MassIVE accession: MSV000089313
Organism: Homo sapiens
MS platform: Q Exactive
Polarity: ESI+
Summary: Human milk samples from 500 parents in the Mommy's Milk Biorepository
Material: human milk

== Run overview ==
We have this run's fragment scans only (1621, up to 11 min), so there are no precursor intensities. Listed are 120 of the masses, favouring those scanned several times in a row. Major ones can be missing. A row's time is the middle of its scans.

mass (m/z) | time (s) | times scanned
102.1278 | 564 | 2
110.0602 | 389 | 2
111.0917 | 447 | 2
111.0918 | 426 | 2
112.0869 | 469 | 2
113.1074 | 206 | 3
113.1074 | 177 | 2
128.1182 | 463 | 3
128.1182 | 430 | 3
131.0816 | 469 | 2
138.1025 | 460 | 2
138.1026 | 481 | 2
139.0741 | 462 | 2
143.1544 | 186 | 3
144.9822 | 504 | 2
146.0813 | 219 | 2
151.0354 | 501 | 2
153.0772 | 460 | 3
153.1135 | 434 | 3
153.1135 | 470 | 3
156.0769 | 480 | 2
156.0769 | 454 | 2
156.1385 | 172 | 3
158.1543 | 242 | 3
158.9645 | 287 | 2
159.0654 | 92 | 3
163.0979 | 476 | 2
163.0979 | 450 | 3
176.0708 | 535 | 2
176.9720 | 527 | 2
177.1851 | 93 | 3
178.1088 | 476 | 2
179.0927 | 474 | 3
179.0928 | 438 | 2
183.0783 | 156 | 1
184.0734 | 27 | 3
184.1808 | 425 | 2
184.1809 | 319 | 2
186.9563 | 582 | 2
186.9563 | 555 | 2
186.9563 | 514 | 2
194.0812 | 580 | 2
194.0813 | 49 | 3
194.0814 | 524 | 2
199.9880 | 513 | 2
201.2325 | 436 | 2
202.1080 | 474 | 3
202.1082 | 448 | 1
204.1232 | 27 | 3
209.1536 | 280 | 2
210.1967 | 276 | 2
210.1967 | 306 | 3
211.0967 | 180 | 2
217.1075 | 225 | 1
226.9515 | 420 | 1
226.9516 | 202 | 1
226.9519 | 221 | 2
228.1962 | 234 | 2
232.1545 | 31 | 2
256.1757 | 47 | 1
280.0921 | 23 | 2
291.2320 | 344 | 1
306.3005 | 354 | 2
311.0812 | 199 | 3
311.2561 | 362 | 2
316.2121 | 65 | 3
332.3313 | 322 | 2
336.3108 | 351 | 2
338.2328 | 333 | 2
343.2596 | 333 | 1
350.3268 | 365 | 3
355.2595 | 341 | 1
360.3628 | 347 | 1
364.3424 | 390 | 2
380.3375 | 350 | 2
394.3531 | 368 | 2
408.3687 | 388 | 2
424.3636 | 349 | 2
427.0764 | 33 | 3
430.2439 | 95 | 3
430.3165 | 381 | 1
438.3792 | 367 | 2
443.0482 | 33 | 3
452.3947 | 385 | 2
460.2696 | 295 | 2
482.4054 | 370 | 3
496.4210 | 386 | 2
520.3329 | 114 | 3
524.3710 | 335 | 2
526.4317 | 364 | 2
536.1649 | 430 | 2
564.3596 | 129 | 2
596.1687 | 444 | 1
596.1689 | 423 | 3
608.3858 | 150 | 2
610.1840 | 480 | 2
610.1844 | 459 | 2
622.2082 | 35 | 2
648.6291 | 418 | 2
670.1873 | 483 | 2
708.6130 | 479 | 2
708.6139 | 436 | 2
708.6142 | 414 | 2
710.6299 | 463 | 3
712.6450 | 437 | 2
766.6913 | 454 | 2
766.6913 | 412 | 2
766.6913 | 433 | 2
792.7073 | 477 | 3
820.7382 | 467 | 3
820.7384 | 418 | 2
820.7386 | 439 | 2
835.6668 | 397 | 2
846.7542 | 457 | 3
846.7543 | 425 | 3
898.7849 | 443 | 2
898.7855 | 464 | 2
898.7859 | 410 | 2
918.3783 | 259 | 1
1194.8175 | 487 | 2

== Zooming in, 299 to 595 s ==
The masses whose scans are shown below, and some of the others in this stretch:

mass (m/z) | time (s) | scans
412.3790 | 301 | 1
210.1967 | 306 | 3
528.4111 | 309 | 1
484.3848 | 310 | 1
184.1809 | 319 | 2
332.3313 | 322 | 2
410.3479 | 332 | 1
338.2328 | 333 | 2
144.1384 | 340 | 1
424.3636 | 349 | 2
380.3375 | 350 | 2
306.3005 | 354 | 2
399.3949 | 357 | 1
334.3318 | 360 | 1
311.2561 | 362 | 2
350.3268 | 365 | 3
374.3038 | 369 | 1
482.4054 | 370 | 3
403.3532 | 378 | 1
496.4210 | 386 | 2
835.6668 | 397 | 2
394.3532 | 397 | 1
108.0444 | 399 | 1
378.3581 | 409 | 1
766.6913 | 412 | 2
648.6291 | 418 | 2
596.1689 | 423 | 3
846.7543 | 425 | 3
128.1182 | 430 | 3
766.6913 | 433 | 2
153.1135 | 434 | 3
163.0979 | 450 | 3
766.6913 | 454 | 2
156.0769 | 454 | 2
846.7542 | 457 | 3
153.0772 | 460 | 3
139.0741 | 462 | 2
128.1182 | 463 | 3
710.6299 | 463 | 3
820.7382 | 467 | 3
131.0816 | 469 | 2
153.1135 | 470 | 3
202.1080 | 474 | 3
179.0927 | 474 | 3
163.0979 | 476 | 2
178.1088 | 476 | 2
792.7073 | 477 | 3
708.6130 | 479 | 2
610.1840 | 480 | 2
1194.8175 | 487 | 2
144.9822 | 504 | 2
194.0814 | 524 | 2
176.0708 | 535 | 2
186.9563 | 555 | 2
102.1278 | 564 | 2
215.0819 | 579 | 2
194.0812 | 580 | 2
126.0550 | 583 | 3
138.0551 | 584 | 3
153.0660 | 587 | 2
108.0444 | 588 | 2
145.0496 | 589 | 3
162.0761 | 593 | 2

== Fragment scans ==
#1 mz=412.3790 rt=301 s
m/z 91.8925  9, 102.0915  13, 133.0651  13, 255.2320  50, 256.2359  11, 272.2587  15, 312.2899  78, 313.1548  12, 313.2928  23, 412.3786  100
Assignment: Likely formula C25H49NO3 ([M+H]+, ion C25H50NO3+).
Ranked candidates for C25H49NO3 [M+H]+: 0.20 CCCCCCCCCCCCCC(=O)OCCN1C(C)(C)CC(O)CC1(C)C (in silico); 0.80 not listed
Peaks: 102.0915 C5H12NO+; 133.0651 C9H9O+; 255.2320 C16H31O2+ (C9H19NO lost); 272.2587 C16H34NO2+ (C9H16O lost); 312.2899 C19H38NO2+ (C6H12O lost); 412.3786 C25H50NO3+ precursor

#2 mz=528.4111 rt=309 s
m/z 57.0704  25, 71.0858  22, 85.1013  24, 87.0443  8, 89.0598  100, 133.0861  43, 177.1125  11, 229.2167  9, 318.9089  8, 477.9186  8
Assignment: [M+NH4]+ of C26H54O9; a weak lead is CCCCCCCCCCOCCOCCOCCOCCOCCOCCOCCOCCO or something close to it. Likely class: Organooxygen compounds.
Peaks: 57.0704 C4H9+; 71.0858 C5H11+; 85.1013 C6H13+; 87.0443 C4H7O2+; 89.0598 C4H9O2+; 133.0861 C6H13O3+; 177.1125 C8H17O4+; 229.2167 C14H29O2+

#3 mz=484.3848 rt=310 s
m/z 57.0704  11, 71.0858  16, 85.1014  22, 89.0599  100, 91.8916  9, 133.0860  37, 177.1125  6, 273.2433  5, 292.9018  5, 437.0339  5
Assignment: [M+NH4]+ of C24H50O8; a weak lead is CCCCCCCCCCOCCOCCOCCOCCOCCOCCOCCO or something close to it.
Peaks: 57.0704 C4H9+; 71.0858 C5H11+; 85.1014 C6H13+; 89.0599 C4H9O2+; 133.0860 C6H13O3+; 177.1125 C8H17O4+

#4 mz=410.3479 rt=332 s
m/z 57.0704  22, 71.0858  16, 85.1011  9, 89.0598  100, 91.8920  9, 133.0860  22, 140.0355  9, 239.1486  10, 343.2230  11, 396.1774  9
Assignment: [M+NH4]+ of C21H44O6; a weak lead is 2-[2-[2-[2-(2-undecoxyethoxy)ethoxy]ethoxy]ethoxy]ethanol, CCCCCCCCCCCOCCOCCOCCOCCOCCO or something close to it.
Peaks: 57.0704 C4H9+; 71.0858 C5H11+; 85.1011 C6H13+; 239.1486 C10H23O6+ (C11H25N lost)

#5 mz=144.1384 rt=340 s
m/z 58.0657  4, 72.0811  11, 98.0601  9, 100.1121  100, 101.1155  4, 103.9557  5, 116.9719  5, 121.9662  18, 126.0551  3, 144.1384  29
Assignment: Likely formula C8H17NO ([M+H]+, ion C8H18NO+).
Peaks: 58.0657 C3H8N+ (C5H10O lost); 72.0811 C4H10N+ (C4H8O lost); 100.1121 C6H14N+ (C2H4O lost); 144.1384 C8H18NO+ precursor

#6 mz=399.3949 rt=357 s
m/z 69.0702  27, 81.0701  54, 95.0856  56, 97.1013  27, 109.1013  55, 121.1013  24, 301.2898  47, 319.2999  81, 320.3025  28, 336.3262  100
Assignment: Small ions: 121.1013 C9H13+, 109.1013 C8H13+, 97.1013 C7H13+, 95.0856 C7H11+, 81.0701 C6H9+, 69.0702 C5H9+. Tentative formulas, best first: C24H51N2O2+ 0.46. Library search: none.

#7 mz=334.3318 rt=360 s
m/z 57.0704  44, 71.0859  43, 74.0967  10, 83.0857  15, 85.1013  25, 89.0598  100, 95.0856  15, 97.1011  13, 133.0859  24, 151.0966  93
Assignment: [M+NH4]+ of C19H40O3; a weak lead is 2-(2-pentadecoxyethoxy)ethanol, CCCCCCCCCCCCCCCOCCOCCO or something close to it.
Peaks: 57.0704 C4H9+; 71.0859 C5H11+; 83.0857 C6H11+; 85.1013 C6H13+; 95.0856 C7H11+; 97.1011 C7H13+

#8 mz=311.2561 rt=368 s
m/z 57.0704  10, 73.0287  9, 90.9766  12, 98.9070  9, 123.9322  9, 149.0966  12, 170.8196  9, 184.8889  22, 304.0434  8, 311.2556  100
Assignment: The ion is C17H36NaO3+. Another ion of the same compound would help confirm this.

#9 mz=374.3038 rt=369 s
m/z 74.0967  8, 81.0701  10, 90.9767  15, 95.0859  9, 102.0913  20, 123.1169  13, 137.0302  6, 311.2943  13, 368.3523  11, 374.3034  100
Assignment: The ion is C22H41NNaO2+. Another ion of the same compound would help confirm this.

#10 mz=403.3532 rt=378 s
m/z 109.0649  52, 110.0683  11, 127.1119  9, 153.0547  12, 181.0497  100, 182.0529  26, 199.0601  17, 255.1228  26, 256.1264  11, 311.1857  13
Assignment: Small ions: 153.0547 C8H9O3+, 127.1119 C8H15O+, 109.0649 C7H9O+. Formula: undetermined. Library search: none.

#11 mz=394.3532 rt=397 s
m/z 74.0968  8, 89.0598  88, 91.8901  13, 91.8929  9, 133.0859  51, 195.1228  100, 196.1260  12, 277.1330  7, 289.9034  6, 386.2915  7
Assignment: Likely formula C21H44O5 ([M+NH4]+, ion C21H48NO5+). Likely class: Organooxygen compounds. A better scan would help confirm this.
Ranked candidates for C21H44O5 [M+NH4]+: 0.14 2-[2-[2-(2-tridecoxyethoxy)ethoxy]ethoxy]ethanol, CCCCCCCCCCCCCOCCOCCOCCOCCO; 0.03 CCCCCCCCCCCC(C)OCCOCCOCCOCCO (in silico); 0.83 not listed
Peaks: 195.1228 C8H19O5+ (C13H29N lost)

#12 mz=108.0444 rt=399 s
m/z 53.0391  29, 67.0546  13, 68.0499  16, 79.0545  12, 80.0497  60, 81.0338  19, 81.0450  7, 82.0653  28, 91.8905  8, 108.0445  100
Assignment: The ion is C6H6NO+. A better scan would help confirm this.
Ranked candidates: 0.21 3-amino-4-hydroxycyclohexa-2,5-dien-1-one, NC1=CC(=O)C=CC1O as [M+H-H2O]+; 0.04 Pyridine-3-carbaldehyde, O=Cc1cccnc1 as [M+H]+; 0.75 not listed
Peaks: 53.0391 C4H5+ (C2HNO lost); 80.0497 C5H6N+ (CO lost); 81.0338 C5H5O+ (HCN lost); 108.0445 C6H6NO+ precursor

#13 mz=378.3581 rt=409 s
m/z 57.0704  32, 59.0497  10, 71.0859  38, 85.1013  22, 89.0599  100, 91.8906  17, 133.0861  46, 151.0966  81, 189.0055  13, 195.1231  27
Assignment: [M+NH4]+ of C21H44O4; a weak lead is 2-[2-(2-pentadecoxyethoxy)ethoxy]ethanol, CCCCCCCCCCCCCCCOCCOCCOCCO or something close to it. Likely class: Organooxygen compounds.
Peaks: 57.0704 C4H9+; 59.0497 C3H7O+; 71.0859 C5H11+; 85.1013 C6H13+; 151.0966 C6H15O4+

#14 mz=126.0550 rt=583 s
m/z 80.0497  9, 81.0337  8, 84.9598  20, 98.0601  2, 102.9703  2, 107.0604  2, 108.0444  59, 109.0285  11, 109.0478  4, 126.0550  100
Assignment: Likely formula C6H7NO2 ([M+H]+, ion C6H8NO2+).
Ranked candidates for C6H7NO2 [M+H]+: 0.04 4-aminobenzene-1,3-diol, Nc1ccc(O)cc1O; 0.04 4-Aminocatechol, Nc1ccc(O)c(O)c1; 0.04 3-aminobenzene-1,2-diol, Nc1cccc(O)c1O; 0.04 2-aminobenzene-1,3-diol, Nc1c(O)cccc1O; 0.04 aminohydroquinone, Nc1cc(O)ccc1O; 0.80 not listed
Peaks: 80.0497 C5H6N+ (CH2O2 lost); 81.0337 C5H5O+ (CH3NO lost); 108.0444 C6H6NO+ (H2O lost); 109.0285 C6H5O2+ (NH3 lost); 126.0550 C6H8NO2+ precursor

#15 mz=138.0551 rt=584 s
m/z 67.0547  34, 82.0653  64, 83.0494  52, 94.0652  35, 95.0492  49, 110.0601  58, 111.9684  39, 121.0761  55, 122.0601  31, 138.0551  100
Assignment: The ion is C7H8NO2+.
Peaks: 67.0547 C5H7+ (C2HNO2 lost); 82.0653 C5H8N+ (C2O2 lost); 83.0494 C5H7O+ (C2HNO lost); 94.0652 C6H8N+ (CO2 lost); 95.0492 C6H7O+ (HNCO lost); 110.0601 C6H8NO+ (CO lost); 138.0551 C7H8NO2+ precursor

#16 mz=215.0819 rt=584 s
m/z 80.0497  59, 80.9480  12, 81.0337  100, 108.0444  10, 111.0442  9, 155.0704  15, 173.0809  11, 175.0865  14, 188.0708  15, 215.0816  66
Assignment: The ion is C12H11N2O2+.
Peaks: 80.0497 C5H6N+ (C7H5NO2 lost); 81.0337 C5H5O+ (C7H6N2O lost); 108.0444 C6H6NO+ (C6H5NO lost); 111.0442 C6H7O2+ (C6H4N2 lost); 188.0708 C11H10NO2+ (HCN lost); 215.0816 C12H11N2O2+ precursor

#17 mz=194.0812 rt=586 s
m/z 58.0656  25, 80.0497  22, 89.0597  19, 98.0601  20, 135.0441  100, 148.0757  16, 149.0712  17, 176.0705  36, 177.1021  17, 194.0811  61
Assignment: Likely formula C10H11NO3 ([M+H]+, ion C10H12NO3+).
Ranked candidates for C10H11NO3 [M+H]+: 0.33 N-[(E)-2-(2,5-dihydroxyphenyl)ethenyl]-N-methylformamide, CN(C=O)C=Cc1cc(O)ccc1O; 0.18 N-[(E)-2-(2,5-dihydroxyphenyl)ethenyl]acetamide, CC(=O)NC=Cc1cc(O)ccc1O; 0.03 9-hydroxy-5,8,9,9a-tetrahydro-4H-furo[2,3-g]indolizin-7-one, O=C1CC(O)C2c3ccoc3CCN12; 0.46 not listed
Peaks: 58.0656 C3H8N+ (C7H4O3 lost); 80.0497 C5H6N+ (C5H6O3 lost); 89.0597 C4H9O2+ (C6H3NO lost); 98.0601 C5H8NO+ (C5H4O2 lost); 135.0441 C8H7O2+ (C2H5NO lost); 148.0757 C9H10NO+ (CH2O2 lost); 176.0705 C10H10NO2+ (H2O lost); 194.0811 C10H12NO3+ precursor

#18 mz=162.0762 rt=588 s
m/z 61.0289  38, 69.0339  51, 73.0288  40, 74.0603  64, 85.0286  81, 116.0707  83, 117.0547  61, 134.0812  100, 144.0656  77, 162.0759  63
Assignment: The ion is C6H12NO4+.
Peaks: 61.0289 C2H5O2+ (C4H7NO2 lost); 69.0339 C4H5O+ (C2H7NO3 lost); 73.0288 C3H5O2+ (C3H7NO2 lost); 74.0603 C3H8NO+ (C3H4O3 lost); 85.0286 C4H5O2+ (C2H7NO2 lost); 116.0707 C5H10NO2+ (CH2O2 lost); 117.0547 C5H9O3+ (CH3NO lost); 134.0812 C5H12NO3+ (CO lost); 144.0656 C6H10NO3+ (H2O lost); 162.0759 C6H12NO4+ precursor

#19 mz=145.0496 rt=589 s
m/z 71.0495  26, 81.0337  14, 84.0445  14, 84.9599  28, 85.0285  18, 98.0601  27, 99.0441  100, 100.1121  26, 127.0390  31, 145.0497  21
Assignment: The ion is C6H9O4+.
Peaks: 71.0495 C4H7O+ (C2H2O3 lost); 81.0337 C5H5O+ (CH2O2 + H2O lost); 85.0285 C4H5O2+ (C2H4O2 lost); 99.0441 C5H7O2+ (CH2O2 lost); 127.0390 C6H7O3+ (H2O lost); 145.0497 C6H9O4+ precursor

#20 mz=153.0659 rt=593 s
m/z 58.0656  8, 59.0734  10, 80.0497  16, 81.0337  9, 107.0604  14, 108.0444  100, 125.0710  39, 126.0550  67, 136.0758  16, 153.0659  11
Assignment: Likely formula C7H8N2O2 ([M+H]+, ion C7H9N2O2+).
Peaks: 80.0497 C5H6N+ (C2H3NO2 lost); 81.0337 C5H5O+ (C2H4N2O lost); 107.0604 C6H7N2+ (CH2O2 lost); 108.0444 C6H6NO+ (CH3NO lost); 125.0710 C6H9N2O+ (CO lost); 126.0550 C6H8NO2+ (HCN lost); 153.0659 C7H9N2O2+ precursor

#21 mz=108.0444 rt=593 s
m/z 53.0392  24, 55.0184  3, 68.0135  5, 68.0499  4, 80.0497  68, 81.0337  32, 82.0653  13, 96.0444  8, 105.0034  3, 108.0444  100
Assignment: The ion is C6H6NO+.
Ranked candidates: 0.06 3-amino-4-hydroxycyclohexa-2,5-dien-1-one, NC1=CC(=O)C=CC1O as [M+H-H2O]+; 0.05 Pyridine-3-carbaldehyde, O=Cc1cccnc1 as [M+H]+; 0.89 not listed
Peaks: 53.0392 C4H5+ (C2HNO lost); 55.0184 C3H3O+ (C3H3N lost); 68.0135 C3H2NO+ (C3H4 lost); 80.0497 C5H6N+ (CO lost); 81.0337 C5H5O+ (HCN lost); 108.0444 C6H6NO+ precursor

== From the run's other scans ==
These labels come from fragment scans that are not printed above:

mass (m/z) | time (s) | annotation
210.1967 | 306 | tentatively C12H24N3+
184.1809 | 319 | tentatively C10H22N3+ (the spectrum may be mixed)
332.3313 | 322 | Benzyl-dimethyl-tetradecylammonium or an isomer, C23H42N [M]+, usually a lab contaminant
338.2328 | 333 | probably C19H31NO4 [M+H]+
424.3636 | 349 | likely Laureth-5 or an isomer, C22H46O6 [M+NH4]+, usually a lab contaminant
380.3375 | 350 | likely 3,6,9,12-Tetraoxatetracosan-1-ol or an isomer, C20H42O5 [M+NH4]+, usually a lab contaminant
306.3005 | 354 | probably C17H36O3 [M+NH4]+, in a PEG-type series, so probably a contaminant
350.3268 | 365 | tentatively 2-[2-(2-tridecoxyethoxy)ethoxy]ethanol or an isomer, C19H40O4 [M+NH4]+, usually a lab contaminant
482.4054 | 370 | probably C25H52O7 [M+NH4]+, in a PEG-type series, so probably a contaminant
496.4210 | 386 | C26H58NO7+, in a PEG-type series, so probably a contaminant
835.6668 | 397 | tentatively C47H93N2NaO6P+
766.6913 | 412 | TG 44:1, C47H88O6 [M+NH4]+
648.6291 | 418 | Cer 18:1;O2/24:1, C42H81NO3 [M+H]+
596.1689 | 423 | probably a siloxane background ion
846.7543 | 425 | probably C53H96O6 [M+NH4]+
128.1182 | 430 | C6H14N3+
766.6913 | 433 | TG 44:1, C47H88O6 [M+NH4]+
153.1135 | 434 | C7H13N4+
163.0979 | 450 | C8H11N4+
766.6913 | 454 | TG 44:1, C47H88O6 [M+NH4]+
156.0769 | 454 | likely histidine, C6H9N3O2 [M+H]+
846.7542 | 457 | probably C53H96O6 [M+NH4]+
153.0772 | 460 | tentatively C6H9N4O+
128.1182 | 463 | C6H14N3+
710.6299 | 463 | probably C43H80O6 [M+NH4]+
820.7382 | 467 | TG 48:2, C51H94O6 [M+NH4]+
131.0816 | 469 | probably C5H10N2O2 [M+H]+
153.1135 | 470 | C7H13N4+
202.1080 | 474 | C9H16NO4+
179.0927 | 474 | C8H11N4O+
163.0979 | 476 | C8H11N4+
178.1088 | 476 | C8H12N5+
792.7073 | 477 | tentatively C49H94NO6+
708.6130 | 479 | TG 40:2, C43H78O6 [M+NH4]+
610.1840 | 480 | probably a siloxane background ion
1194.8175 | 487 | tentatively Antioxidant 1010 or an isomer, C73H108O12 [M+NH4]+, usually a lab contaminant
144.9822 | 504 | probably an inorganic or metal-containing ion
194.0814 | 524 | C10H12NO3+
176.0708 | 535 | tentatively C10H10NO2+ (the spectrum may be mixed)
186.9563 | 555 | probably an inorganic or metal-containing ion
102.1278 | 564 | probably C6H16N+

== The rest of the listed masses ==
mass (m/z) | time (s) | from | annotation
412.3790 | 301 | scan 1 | probably C25H49NO3 [M+H]+
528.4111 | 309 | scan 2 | tentatively CCCCCCCCCCOCCOCCOCCOCCOCCOCCOCCOCCO or an isomer, C26H54O9 [M+NH4]+, usually a lab contaminant
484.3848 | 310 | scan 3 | tentatively CCCCCCCCCCOCCOCCOCCOCCOCCOCCOCCO or an isomer, C24H50O8 [M+NH4]+, usually a lab contaminant
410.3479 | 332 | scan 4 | tentatively 2-[2-[2-[2-(2-undecoxyethoxy)ethoxy]ethoxy]ethoxy]ethanol or an isomer, C21H44O6 [M+NH4]+, usually a lab contaminant
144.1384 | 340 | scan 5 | probably C8H17NO [M+H]+
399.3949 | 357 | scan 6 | no label
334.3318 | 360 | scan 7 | tentatively 2-(2-pentadecoxyethoxy)ethanol or an isomer, C19H40O3 [M+NH4]+, usually a lab contaminant
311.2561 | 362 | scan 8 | probably C17H36NaO3+
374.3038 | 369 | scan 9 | probably C22H41NNaO2+
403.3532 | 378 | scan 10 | no label
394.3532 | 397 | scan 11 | probably C21H44O5 [M+NH4]+
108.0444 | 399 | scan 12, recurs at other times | probably C6H6NO+ (perhaps background, or a peak's tail)
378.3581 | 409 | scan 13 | tentatively 2-[2-(2-pentadecoxyethoxy)ethoxy]ethanol or an isomer, C21H44O4 [M+NH4]+, usually a lab contaminant
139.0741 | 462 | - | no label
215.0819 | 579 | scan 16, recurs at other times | C12H11N2O2+ (perhaps background, or a peak's tail)
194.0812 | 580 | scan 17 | probably C10H11NO3 [M+H]+
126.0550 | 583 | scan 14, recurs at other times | probably C6H7NO2 [M+H]+ (perhaps background, or a peak's tail)
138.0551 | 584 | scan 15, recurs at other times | C7H8NO2+ (perhaps background, or a peak's tail)
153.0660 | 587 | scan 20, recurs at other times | probably C7H8N2O2 [M+H]+ (perhaps background, or a peak's tail)
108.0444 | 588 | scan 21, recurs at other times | C6H6NO+ (perhaps background, or a peak's tail)
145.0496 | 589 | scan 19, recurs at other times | C6H9O4+ (perhaps background, or a peak's tail)
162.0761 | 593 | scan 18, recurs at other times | C6H12NO4+ (perhaps background, or a peak's tail)